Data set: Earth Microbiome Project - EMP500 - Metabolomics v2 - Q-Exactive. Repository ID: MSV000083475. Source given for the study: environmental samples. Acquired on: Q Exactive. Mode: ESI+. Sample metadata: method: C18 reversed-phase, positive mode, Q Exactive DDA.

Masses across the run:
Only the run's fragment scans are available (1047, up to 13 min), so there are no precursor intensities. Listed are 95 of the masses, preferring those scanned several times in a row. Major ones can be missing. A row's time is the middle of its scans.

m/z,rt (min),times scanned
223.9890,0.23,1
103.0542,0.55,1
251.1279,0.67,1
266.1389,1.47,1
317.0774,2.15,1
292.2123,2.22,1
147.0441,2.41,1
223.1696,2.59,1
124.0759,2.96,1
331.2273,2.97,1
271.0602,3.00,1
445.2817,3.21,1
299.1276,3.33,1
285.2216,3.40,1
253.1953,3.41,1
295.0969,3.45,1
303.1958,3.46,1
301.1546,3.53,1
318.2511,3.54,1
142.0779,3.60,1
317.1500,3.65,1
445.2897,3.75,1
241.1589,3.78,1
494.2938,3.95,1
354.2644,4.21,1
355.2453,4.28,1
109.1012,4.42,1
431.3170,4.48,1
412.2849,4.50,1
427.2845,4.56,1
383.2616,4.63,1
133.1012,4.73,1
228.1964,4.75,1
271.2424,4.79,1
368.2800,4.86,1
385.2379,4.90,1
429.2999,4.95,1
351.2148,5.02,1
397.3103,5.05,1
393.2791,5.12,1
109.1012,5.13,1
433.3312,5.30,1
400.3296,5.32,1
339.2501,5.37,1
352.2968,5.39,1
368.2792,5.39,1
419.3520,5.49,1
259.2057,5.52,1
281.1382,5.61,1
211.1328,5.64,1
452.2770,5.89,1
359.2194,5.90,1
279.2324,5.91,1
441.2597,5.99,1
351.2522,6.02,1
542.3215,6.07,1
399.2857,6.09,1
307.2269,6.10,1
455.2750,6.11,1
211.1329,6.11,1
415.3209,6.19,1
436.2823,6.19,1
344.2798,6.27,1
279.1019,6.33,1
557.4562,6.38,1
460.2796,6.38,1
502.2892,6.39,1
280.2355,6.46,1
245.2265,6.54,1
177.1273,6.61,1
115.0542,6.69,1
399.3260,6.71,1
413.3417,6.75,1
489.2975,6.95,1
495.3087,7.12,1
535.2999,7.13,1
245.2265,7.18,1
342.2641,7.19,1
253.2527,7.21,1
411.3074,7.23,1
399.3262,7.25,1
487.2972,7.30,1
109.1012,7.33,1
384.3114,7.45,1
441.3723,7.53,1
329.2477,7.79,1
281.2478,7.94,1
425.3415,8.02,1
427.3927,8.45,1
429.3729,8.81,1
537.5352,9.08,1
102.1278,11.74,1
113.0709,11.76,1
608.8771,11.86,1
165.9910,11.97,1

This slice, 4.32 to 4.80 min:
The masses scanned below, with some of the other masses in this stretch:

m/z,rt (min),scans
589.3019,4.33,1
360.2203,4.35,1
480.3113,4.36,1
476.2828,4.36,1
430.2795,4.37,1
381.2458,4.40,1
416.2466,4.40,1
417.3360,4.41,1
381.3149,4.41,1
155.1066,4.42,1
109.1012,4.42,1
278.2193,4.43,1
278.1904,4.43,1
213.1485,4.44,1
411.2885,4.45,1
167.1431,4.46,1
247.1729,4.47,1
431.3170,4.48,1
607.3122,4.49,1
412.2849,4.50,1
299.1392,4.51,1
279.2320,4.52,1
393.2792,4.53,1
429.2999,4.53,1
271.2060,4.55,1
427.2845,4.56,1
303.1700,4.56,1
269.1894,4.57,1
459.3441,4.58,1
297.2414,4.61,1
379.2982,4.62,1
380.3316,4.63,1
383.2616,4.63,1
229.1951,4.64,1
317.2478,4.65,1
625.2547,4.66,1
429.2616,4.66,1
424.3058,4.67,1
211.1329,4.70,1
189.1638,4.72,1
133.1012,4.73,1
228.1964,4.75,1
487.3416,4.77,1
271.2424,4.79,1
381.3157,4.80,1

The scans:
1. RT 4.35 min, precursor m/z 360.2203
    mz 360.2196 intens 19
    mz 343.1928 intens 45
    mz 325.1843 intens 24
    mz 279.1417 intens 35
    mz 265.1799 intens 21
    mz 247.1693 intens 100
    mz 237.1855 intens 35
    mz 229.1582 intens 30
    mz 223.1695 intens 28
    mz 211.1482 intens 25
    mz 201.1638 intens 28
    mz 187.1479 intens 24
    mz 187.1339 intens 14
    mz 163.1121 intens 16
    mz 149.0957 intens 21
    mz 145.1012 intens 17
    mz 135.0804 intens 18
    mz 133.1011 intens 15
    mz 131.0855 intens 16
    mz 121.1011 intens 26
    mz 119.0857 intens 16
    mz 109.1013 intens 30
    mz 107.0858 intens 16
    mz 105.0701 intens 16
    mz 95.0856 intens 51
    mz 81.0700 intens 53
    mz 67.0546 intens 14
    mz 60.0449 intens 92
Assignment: Ion formula probably C18H34NO4S+.
Peak assignments: m/z 360.2196 precursor; m/z 343.1928 C18H31O4S+; m/z 325.1843 C18H29O3S+; m/z 279.1417 C16H23O2S+; m/z 265.1799 C16H25O3+; m/z 247.1693 C16H23O2+; m/z 237.1855 C15H25O2+; m/z 229.1582 C16H21O+; m/z 223.1695 C14H23O2+; m/z 211.1482 C16H19+; m/z 201.1638 C15H21+; m/z 187.1479 C14H19+; m/z 187.1339 C10H19O3+; m/z 163.1121 C11H15O+; m/z 149.0957 C10H13O+; m/z 145.1012 C11H13+; m/z 135.0804 C9H11O+; m/z 131.0855 C10H11+; m/z 119.0857 C9H11+; m/z 109.1013 C8H13+; m/z 107.0858 C8H11+; m/z 105.0701 C8H9+; m/z 95.0856 C7H11+; m/z 81.0700 C6H9+; m/z 67.0546 C5H7+; m/z 60.0449 C2H6NO+

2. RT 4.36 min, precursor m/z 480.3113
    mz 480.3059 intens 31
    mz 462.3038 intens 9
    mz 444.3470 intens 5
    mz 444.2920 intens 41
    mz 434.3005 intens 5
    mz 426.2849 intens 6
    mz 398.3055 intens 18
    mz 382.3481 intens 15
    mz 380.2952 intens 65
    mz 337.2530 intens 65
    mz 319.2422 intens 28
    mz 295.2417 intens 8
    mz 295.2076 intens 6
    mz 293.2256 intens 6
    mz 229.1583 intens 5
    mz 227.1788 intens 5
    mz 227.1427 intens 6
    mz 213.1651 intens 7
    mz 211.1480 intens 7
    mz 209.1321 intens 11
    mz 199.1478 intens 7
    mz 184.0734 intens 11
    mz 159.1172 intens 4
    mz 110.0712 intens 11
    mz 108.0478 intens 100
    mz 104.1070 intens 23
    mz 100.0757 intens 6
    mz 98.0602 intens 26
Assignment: Ion formula probably C30H42NO4+. Another ion of the same compound would help confirm this.
Peak assignments: m/z 480.3059 precursor; m/z 398.3055 C26H40NO2+; m/z 380.2952 C26H38NO+; m/z 337.2530 C24H33O+; m/z 319.2422 C24H31+; m/z 295.2417 C22H31+; m/z 293.2256 C22H29+; m/z 229.1583 C16H21O+; m/z 227.1788 C17H23+; m/z 227.1427 C16H19O+; m/z 211.1480 C16H19+; m/z 209.1321 C16H17+; m/z 199.1478 C15H19+; m/z 159.1172 C12H15+; m/z 104.1070 C5H14NO+; m/z 100.0757 C5H10NO+; m/z 98.0602 C5H8NO+

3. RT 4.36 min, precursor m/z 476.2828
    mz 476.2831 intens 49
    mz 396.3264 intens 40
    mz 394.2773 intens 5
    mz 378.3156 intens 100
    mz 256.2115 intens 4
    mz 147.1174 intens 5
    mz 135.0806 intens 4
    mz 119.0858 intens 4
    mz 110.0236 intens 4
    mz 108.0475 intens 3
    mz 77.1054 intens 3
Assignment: Ion formula probably C27H42NO4S+. Likely class: Steroids and steroid derivatives.
Peak assignments: m/z 476.2831 precursor; m/z 396.3264 C27H42NO+; m/z 394.2773 C23H40NO2S+; m/z 378.3156 C27H40N+; m/z 135.0806 C9H11O+; m/z 119.0858 C9H11+

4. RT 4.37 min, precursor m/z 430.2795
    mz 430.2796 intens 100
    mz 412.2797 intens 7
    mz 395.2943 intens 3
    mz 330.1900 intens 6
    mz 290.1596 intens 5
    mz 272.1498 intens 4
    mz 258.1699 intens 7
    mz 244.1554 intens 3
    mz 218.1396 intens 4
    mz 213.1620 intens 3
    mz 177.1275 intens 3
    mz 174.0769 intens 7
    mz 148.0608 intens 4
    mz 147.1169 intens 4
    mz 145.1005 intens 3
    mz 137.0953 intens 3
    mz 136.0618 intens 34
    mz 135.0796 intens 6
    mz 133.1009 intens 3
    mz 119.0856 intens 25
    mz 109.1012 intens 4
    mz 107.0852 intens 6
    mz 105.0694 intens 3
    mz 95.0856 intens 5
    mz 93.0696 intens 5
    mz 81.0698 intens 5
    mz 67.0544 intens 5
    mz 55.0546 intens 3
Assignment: Ion formula probably C22H40NO7+. Another ion of the same compound would help confirm this.
Peak assignments: m/z 430.2796 precursor; m/z 290.1596 C13H24NO6+; m/z 272.1498 C13H22NO5+; m/z 258.1699 C13H24NO4+; m/z 244.1554 C12H22NO4+; m/z 218.1396 C10H20NO4+; m/z 177.1275 C12H17O+; m/z 174.0769 C7H12NO4+; m/z 148.0608 C5H10NO4+; m/z 145.1005 C11H13+; m/z 137.0953 C9H13O+; m/z 135.0796 C9H11O+; m/z 119.0856 C9H11+; m/z 109.1012 C8H13+; m/z 107.0852 C8H11+; m/z 105.0694 C8H9+; m/z 95.0856 C7H11+; m/z 93.0696 C7H9+; m/z 81.0698 C6H9+; m/z 67.0544 C5H7+; m/z 55.0546 C4H7+

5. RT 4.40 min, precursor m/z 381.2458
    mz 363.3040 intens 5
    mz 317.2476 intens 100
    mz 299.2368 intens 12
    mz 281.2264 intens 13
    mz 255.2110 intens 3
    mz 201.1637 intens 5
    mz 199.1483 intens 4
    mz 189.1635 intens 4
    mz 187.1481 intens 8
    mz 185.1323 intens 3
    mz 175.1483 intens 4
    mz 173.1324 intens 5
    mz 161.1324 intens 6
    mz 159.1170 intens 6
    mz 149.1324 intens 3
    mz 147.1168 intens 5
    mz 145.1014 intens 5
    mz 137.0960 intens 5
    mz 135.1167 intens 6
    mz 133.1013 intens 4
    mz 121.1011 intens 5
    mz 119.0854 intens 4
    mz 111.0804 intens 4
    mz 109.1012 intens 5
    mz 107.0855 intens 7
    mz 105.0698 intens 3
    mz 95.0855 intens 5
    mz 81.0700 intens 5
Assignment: Ion formula probably C22H37O3S+.
Peak assignments: m/z 317.2476 C21H33O2+; m/z 299.2368 C21H31O+; m/z 281.2264 C21H29+; m/z 201.1637 C15H21+; m/z 187.1481 C14H19+; m/z 175.1483 C13H19+; m/z 173.1324 C13H17+; m/z 161.1324 C12H17+; m/z 159.1170 C12H15+; m/z 145.1014 C11H13+; m/z 137.0960 C9H13O+; m/z 109.1012 C8H13+; m/z 107.0855 C8H11+; m/z 95.0855 C7H11+; m/z 81.0700 C6H9+

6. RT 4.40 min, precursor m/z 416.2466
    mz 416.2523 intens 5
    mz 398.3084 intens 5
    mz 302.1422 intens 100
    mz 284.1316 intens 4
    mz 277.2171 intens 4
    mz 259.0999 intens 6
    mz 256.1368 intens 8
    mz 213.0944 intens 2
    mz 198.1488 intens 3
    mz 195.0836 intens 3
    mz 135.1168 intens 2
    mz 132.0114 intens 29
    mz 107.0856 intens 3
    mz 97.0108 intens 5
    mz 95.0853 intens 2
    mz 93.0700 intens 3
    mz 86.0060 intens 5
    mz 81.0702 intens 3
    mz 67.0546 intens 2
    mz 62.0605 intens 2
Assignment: Ion formula probably C21H38NO5S+. Another ion of the same compound would help confirm this.
Peak assignments: m/z 302.1422 C14H24NO4S+; m/z 259.0999 C12H19O4S+; m/z 256.1368 C13H22NO2S+; m/z 132.0114 C4H6NO2S+; m/z 97.0108 C5H5S+; m/z 86.0060 C3H4NS+

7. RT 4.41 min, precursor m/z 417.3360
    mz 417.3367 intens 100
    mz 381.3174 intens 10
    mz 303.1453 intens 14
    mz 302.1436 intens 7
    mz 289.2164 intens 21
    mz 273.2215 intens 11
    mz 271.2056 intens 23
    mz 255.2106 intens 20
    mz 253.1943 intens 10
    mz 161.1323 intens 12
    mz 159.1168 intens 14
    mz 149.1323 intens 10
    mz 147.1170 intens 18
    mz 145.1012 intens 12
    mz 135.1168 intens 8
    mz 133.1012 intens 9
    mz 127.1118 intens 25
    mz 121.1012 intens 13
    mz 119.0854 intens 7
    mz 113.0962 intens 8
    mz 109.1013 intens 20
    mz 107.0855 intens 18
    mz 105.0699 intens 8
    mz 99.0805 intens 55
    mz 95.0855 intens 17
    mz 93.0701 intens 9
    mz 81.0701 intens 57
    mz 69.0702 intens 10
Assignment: Level 3: related to the [M+H]+ ion of 24-oxocholesterol (LMST01010133), CC(C)C(=O)CCC(C)C1CCC2C3CC=C4CC(O)CCC4(C)C3CCC12C, with +O (+15.9949 Da). Ion C27H45O3+, neutral C27H44O3. The link is tentative.
Peak assignments: m/z 417.3367 precursor; m/z 289.2164 C19H29O2+; m/z 273.2215 C19H29O+; m/z 271.2056 C19H27O+; m/z 255.2106 C19H27+; m/z 161.1323 C12H17+; m/z 159.1168 C12H15+; m/z 149.1323 C11H17+; m/z 145.1012 C11H13+; m/z 127.1118 C8H15O+; m/z 119.0854 C9H11+; m/z 109.1013 C8H13+; m/z 107.0855 C8H11+; m/z 105.0699 C8H9+; m/z 95.0855 C7H11+; m/z 93.0701 C7H9+; m/z 81.0701 C6H9+; m/z 69.0702 C5H9+

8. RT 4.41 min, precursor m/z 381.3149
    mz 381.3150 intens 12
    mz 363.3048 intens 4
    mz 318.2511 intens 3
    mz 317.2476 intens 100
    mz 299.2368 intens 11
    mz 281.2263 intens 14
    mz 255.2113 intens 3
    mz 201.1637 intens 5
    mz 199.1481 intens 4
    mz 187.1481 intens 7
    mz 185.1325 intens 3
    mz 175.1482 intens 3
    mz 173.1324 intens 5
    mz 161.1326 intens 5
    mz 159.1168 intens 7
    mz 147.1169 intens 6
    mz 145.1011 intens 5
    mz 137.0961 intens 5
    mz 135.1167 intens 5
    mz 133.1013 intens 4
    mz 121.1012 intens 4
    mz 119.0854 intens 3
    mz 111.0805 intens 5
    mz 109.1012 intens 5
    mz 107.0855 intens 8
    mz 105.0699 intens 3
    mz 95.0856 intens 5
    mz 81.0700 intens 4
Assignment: Ion formula probably C27H41O+. Much of the strong signal is not assigned to this ion.

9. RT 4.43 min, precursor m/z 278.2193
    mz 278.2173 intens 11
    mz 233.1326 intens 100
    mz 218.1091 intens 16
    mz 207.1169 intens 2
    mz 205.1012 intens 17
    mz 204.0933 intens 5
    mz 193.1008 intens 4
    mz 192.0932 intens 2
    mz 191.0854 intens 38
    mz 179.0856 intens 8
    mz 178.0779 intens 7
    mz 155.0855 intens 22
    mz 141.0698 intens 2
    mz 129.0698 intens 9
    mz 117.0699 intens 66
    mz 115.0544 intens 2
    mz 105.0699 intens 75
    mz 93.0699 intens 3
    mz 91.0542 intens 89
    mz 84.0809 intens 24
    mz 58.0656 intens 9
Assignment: Fragments with one fitting formula: 84.0809 C5H10N+, 58.0656 C3H8N+. Commonly read as 84.0809 (lysine or pipecolate immonium), though other structures fit.

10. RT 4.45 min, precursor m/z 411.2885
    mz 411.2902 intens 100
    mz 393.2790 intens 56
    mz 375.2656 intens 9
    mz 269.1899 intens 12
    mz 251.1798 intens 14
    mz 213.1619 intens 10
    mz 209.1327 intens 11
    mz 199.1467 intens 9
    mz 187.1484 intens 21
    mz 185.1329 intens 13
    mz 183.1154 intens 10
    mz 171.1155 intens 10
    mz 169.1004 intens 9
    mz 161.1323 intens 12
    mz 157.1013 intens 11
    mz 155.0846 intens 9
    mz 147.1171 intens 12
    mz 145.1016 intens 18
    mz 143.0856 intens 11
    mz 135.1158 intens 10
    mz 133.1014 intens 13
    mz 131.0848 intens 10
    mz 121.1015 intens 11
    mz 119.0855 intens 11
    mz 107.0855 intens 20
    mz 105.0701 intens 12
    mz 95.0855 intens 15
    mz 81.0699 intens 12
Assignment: Ion formula probably C27H39O3+. Likely class: Steroids and steroid derivatives. This scan alone may not settle the call.
Peak assignments: m/z 411.2902 precursor; m/z 393.2790 C27H37O2+; m/z 269.1899 C19H25O+; m/z 251.1798 C19H23+; m/z 209.1327 C16H17+; m/z 187.1484 C14H19+; m/z 185.1329 C14H17+; m/z 169.1004 C13H13+; m/z 161.1323 C12H17+; m/z 157.1013 C12H13+; m/z 155.0846 C12H11+; m/z 145.1016 C11H13+; m/z 143.0856 C11H11+; m/z 131.0848 C10H11+; m/z 119.0855 C9H11+; m/z 107.0855 C8H11+; m/z 105.0701 C8H9+; m/z 95.0855 C7H11+; m/z 81.0699 C6H9+

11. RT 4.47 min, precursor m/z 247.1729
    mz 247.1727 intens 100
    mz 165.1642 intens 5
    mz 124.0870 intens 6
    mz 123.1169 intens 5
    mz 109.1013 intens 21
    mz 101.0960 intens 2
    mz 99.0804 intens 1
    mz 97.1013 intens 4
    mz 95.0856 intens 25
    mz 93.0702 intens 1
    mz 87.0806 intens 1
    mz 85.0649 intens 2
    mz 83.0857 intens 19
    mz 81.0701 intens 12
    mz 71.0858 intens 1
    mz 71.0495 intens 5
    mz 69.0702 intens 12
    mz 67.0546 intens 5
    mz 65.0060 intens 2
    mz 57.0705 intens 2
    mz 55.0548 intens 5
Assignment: Formula candidates: C13H27O2S+, score 0.76. Top candidate: [M+H]+ of C13H26O2S. Assuming C13H27O2S+: fragment formulas: 165.1642 C12H21+, 123.1169 C9H15+, 109.1013 C8H13+, 101.0960 C6H13O+, 99.0804 C6H11O+, 97.1013 C7H13+, 95.0856 C7H11+, 85.0649 C5H9O+, 83.0857 C6H11+, 81.0701 C6H9+, 71.0858 C5H11+, 71.0495 C4H7O+, 69.0702 C5H9+, 67.0546 C5H7+, 65.0060 CH5OS+, 57.0705 C4H9+, 55.0548 C4H7+.

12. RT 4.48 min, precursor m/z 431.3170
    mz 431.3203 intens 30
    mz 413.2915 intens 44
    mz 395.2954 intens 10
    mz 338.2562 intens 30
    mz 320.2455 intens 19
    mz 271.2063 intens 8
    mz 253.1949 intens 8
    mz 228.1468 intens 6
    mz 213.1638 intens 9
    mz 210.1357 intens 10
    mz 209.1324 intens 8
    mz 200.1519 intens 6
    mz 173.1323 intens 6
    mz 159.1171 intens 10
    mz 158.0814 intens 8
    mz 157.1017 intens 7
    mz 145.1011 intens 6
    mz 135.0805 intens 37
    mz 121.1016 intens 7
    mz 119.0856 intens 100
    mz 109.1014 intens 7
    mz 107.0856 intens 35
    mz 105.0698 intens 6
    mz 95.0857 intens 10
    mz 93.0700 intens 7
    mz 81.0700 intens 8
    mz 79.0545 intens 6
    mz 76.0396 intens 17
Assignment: Composition C27H43O4+; not identified further. This scan alone may not settle the call.
Peak assignments: m/z 431.3203 precursor; m/z 395.2954 C27H39O2+; m/z 271.2063 C19H27O+; m/z 253.1949 C19H25+; m/z 213.1638 C16H21+; m/z 209.1324 C16H17+; m/z 173.1323 C13H17+; m/z 159.1171 C12H15+; m/z 157.1017 C12H13+; m/z 145.1011 C11H13+; m/z 135.0805 C9H11O+; m/z 119.0856 C9H11+; m/z 109.1014 C8H13+; m/z 107.0856 C8H11+; m/z 105.0698 C8H9+; m/z 95.0857 C7H11+; m/z 93.0700 C7H9+; m/z 81.0700 C6H9+; m/z 79.0545 C6H7+

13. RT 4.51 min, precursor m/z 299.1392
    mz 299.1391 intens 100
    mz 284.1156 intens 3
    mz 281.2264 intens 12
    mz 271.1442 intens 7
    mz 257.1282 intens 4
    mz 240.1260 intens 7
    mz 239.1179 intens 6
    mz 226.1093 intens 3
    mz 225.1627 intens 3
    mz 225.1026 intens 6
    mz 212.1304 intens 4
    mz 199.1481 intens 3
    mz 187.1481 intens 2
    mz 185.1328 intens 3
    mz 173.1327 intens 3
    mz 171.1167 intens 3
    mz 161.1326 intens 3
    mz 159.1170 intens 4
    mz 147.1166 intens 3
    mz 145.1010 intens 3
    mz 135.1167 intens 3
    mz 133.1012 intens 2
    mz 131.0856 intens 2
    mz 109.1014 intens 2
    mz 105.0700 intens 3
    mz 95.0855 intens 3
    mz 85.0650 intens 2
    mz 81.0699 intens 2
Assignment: Ion formula probably C17H19N2O3+. Another ion of the same compound would help confirm this.
Peak assignments: m/z 299.1391 precursor; m/z 284.1156 C16H16N2O3+•; m/z 271.1442 C16H19N2O2+; m/z 257.1282 C15H17N2O2+; m/z 240.1260 C15H16N2O+•; m/z 239.1179 C15H15N2O+; m/z 226.1093 C14H14N2O+•; m/z 225.1026 C14H13N2O+; m/z 212.1304 C14H16N2+•; m/z 199.1481 C15H19+; m/z 187.1481 C14H19+; m/z 185.1328 C14H17+; m/z 173.1327 C13H17+; m/z 171.1167 C13H15+; m/z 159.1170 C12H15+; m/z 145.1010 C11H13+; m/z 131.0856 C10H11+; m/z 109.1014 C8H13+; m/z 105.0700 C8H9+; m/z 95.0855 C7H11+; m/z 85.0650 C5H9O+; m/z 81.0699 C6H9+

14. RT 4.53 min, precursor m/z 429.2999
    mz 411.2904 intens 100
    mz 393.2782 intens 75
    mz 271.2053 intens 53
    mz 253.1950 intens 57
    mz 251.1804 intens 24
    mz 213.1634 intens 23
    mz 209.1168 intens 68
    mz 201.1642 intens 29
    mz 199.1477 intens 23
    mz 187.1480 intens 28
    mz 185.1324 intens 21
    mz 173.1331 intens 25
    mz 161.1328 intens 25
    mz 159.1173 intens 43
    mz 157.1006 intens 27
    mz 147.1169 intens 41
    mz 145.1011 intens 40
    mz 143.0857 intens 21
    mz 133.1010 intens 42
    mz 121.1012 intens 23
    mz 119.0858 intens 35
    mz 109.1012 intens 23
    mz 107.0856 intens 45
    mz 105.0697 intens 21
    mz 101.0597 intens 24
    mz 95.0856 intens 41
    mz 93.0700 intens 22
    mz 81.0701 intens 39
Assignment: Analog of 9-acetyl-17-hydroxy-10,14-dimethyl-20-oxahexacyclo[11.9.0.0<2,10>.0<4,9>.0<14, 19>.0<19,21>]docosane (CC(=O)C12CCCCC1CC1C3CC4OC45CC(O)CCC5(C)C3CCC12C); mass difference +42.0106, +C2H2O. Ion C27H41O4+, neutral C27H40O4. The link is tentative.
Peak assignments: m/z 411.2904 C27H39O3+; m/z 393.2782 C27H37O2+; m/z 213.1634 C16H21+; m/z 201.1642 C15H21+; m/z 199.1477 C15H19+; m/z 187.1480 C14H19+; m/z 185.1324 C14H17+; m/z 173.1331 C13H17+; m/z 161.1328 C12H17+; m/z 159.1173 C12H15+; m/z 157.1006 C12H13+; m/z 145.1011 C11H13+; m/z 143.0857 C11H11+; m/z 119.0858 C9H11+; m/z 109.1012 C8H13+; m/z 107.0856 C8H11+; m/z 105.0697 C8H9+; m/z 95.0856 C7H11+; m/z 93.0700 C7H9+; m/z 81.0701 C6H9+

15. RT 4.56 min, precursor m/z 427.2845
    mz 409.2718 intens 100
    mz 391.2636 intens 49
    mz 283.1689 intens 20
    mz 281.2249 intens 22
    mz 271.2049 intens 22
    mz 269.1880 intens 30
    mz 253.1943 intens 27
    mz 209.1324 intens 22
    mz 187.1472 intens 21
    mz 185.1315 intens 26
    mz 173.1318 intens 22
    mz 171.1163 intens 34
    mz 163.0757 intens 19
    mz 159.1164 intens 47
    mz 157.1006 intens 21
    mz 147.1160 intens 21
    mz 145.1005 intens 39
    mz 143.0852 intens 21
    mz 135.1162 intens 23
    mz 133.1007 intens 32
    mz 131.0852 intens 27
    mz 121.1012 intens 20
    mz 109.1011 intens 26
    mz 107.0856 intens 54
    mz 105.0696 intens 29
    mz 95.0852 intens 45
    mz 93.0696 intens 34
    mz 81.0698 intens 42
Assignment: Composition C27H39O4+; not identified further.
Peak assignments: m/z 391.2636 C27H35O2+; m/z 283.1689 C19H23O2+; m/z 271.2049 C19H27O+; m/z 253.1943 C19H25+; m/z 209.1324 C16H17+; m/z 187.1472 C14H19+; m/z 173.1318 C13H17+; m/z 171.1163 C13H15+; m/z 163.0757 C10H11O2+; m/z 159.1164 C12H15+; m/z 157.1006 C12H13+; m/z 145.1005 C11H13+; m/z 143.0852 C11H11+; m/z 131.0852 C10H11+; m/z 109.1011 C8H13+; m/z 107.0856 C8H11+; m/z 105.0696 C8H9+; m/z 95.0852 C7H11+; m/z 93.0696 C7H9+; m/z 81.0698 C6H9+

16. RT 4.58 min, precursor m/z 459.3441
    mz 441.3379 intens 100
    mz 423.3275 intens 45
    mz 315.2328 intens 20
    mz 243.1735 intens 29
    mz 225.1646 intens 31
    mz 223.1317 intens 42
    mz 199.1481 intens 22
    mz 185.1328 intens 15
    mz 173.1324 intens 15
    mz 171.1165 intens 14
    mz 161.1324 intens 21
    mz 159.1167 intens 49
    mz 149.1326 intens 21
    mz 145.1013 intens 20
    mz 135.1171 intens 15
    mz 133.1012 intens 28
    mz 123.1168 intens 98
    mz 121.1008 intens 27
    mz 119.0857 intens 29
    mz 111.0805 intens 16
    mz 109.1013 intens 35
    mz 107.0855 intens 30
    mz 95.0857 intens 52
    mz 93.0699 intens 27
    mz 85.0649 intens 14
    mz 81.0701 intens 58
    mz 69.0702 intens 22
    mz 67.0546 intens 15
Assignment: Fragments with one fitting formula: 173.1324 C13H17+, 171.1165 C13H15+, 161.1324 C12H17+, 159.1167 C12H15+, 149.1326 C11H17+, 145.1013 C11H13+, 123.1168 C9H15+, 119.0857 C9H11+, 111.0805 C7H11O+, 109.1013 C8H13+, 107.0855 C8H11+, 95.0857 C7H11+, 93.0699 C7H9+, 85.0649 C5H9O+, 81.0701 C6H9+, 69.0702 C5H9+, 67.0546 C5H7+.

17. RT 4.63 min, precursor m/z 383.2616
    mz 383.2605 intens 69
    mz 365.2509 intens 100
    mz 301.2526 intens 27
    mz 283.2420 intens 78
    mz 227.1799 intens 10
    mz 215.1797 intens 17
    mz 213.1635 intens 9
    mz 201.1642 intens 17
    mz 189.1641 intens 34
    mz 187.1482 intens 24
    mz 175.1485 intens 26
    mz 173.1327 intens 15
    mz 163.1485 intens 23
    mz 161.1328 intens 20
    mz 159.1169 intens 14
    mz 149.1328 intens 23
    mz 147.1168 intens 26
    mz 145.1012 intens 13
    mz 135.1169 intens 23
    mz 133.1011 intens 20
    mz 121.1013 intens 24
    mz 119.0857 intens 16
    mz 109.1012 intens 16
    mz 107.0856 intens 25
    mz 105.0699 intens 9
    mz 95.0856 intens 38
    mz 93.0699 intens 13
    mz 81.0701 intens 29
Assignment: Ion formula probably C22H39O3S+.
Peak assignments: m/z 383.2605 precursor; m/z 365.2509 C22H37O2S+; m/z 301.2526 C21H33O+; m/z 283.2420 C21H31+; m/z 215.1797 C16H23+; m/z 201.1642 C15H21+; m/z 189.1641 C14H21+; m/z 187.1482 C14H19+; m/z 175.1485 C13H19+; m/z 173.1327 C13H17+; m/z 163.1485 C12H19+; m/z 161.1328 C12H17+; m/z 159.1169 C12H15+; m/z 149.1328 C11H17+; m/z 145.1012 C11H13+; m/z 119.0857 C9H11+; m/z 109.1012 C8H13+; m/z 107.0856 C8H11+; m/z 105.0699 C8H9+; m/z 95.0856 C7H11+; m/z 93.0699 C7H9+; m/z 81.0701 C6H9+

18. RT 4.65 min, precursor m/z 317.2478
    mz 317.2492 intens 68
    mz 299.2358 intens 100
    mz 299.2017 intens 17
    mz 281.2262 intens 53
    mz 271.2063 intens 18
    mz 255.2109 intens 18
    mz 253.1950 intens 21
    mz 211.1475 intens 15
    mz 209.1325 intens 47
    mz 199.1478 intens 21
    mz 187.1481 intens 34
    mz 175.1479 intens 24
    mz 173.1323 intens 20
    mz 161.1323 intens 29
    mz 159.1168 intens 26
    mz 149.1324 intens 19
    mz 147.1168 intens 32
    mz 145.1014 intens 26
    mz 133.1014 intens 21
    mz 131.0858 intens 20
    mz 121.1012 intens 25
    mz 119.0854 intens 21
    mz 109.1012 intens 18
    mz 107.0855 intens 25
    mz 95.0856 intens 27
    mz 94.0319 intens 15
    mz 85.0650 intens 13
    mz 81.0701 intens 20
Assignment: Composition C21H33O2+; not identified further. Likely class: Steroids and steroid derivatives.
Peak assignments: m/z 317.2492 precursor; m/z 281.2262 C21H29+; m/z 271.2063 C19H27O+; m/z 255.2109 C19H27+; m/z 253.1950 C19H25+; m/z 199.1478 C15H19+; m/z 187.1481 C14H19+; m/z 175.1479 C13H19+; m/z 173.1323 C13H17+; m/z 161.1323 C12H17+; m/z 159.1168 C12H15+; m/z 149.1324 C11H17+; m/z 145.1014 C11H13+; m/z 131.0858 C10H11+; m/z 119.0854 C9H11+; m/z 109.1012 C8H13+; m/z 107.0855 C8H11+; m/z 95.0856 C7H11+; m/z 85.0650 C5H9O+; m/z 81.0701 C6H9+

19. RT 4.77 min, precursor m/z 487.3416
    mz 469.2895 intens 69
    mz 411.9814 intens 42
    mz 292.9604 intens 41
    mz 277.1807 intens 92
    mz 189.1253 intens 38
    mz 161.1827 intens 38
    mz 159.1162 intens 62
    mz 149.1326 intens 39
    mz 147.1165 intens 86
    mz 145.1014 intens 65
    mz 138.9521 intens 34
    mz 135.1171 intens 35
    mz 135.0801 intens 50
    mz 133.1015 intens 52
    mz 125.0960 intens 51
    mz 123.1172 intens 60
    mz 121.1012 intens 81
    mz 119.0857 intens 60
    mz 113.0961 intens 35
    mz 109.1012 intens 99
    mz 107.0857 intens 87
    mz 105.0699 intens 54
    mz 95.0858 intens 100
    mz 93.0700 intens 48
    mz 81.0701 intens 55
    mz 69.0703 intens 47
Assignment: Composition C30H47O5+; not identified further.
Peak assignments: m/z 277.1807 C17H25O3+; m/z 159.1162 C12H15+; m/z 149.1326 C11H17+; m/z 145.1014 C11H13+; m/z 135.0801 C9H11O+; m/z 125.0960 C8H13O+; m/z 123.1172 C9H15+; m/z 119.0857 C9H11+; m/z 113.0961 C7H13O+; m/z 109.1012 C8H13+; m/z 107.0857 C8H11+; m/z 105.0699 C8H9+; m/z 95.0858 C7H11+; m/z 93.0700 C7H9+; m/z 81.0701 C6H9+; m/z 69.0703 C5H9+

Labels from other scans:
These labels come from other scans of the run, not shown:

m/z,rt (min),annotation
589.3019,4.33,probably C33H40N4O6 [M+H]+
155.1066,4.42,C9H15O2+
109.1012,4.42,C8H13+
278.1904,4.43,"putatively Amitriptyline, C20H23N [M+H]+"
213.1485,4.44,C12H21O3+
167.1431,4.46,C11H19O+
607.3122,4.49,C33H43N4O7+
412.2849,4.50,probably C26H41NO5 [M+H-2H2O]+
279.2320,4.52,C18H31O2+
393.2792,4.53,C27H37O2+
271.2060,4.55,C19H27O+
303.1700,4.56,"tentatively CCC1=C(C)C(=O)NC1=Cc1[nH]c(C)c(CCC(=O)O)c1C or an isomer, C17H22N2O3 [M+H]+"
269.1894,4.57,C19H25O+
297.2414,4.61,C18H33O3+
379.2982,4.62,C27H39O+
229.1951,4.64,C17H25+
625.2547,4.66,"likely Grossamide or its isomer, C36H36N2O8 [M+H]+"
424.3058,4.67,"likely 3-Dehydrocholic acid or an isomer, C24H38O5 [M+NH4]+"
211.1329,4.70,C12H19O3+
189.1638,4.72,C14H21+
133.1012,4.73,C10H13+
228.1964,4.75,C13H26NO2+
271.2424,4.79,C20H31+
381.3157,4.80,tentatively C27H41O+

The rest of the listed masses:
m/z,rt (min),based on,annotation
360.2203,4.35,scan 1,tentatively C18H34NO4S+
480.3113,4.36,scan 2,tentatively C30H42NO4+
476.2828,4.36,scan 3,tentatively C27H42NO4S+
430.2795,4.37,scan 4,tentatively C22H40NO7+
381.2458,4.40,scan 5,tentatively C22H37O3S+
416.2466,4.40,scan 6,tentatively C21H38NO5S+
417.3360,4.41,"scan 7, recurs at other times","probably C27H44O3 [M+H]+ (perhaps background, or a peak's tail)"
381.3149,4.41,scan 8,tentatively C27H41O+ (the spectrum may be mixed)
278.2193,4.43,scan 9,no label
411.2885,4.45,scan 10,tentatively C27H39O3+
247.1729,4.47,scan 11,no label
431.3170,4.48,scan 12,probably C27H43O4+
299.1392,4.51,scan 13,tentatively C17H19N2O3+
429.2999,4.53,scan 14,C27H41O4+
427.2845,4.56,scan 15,C27H39O4+
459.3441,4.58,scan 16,no label
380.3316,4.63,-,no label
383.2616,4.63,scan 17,tentatively C22H39O3S+
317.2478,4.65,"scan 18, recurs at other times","C21H33O2+ (perhaps background, or a peak's tail)"
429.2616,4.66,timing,probably [M+Na]+ of the molecule that gives 424.3058 (likely 3-Dehydrocholic acid or an isomer)
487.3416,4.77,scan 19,C30H47O5+

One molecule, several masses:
- At 4.67 min, 2 masses probably come from one molecule, likely 3-Dehydrocholic acid or an isomer (C24H38O5): 424.3058 [M+NH4]+ and 429.2616 [M+Na]+.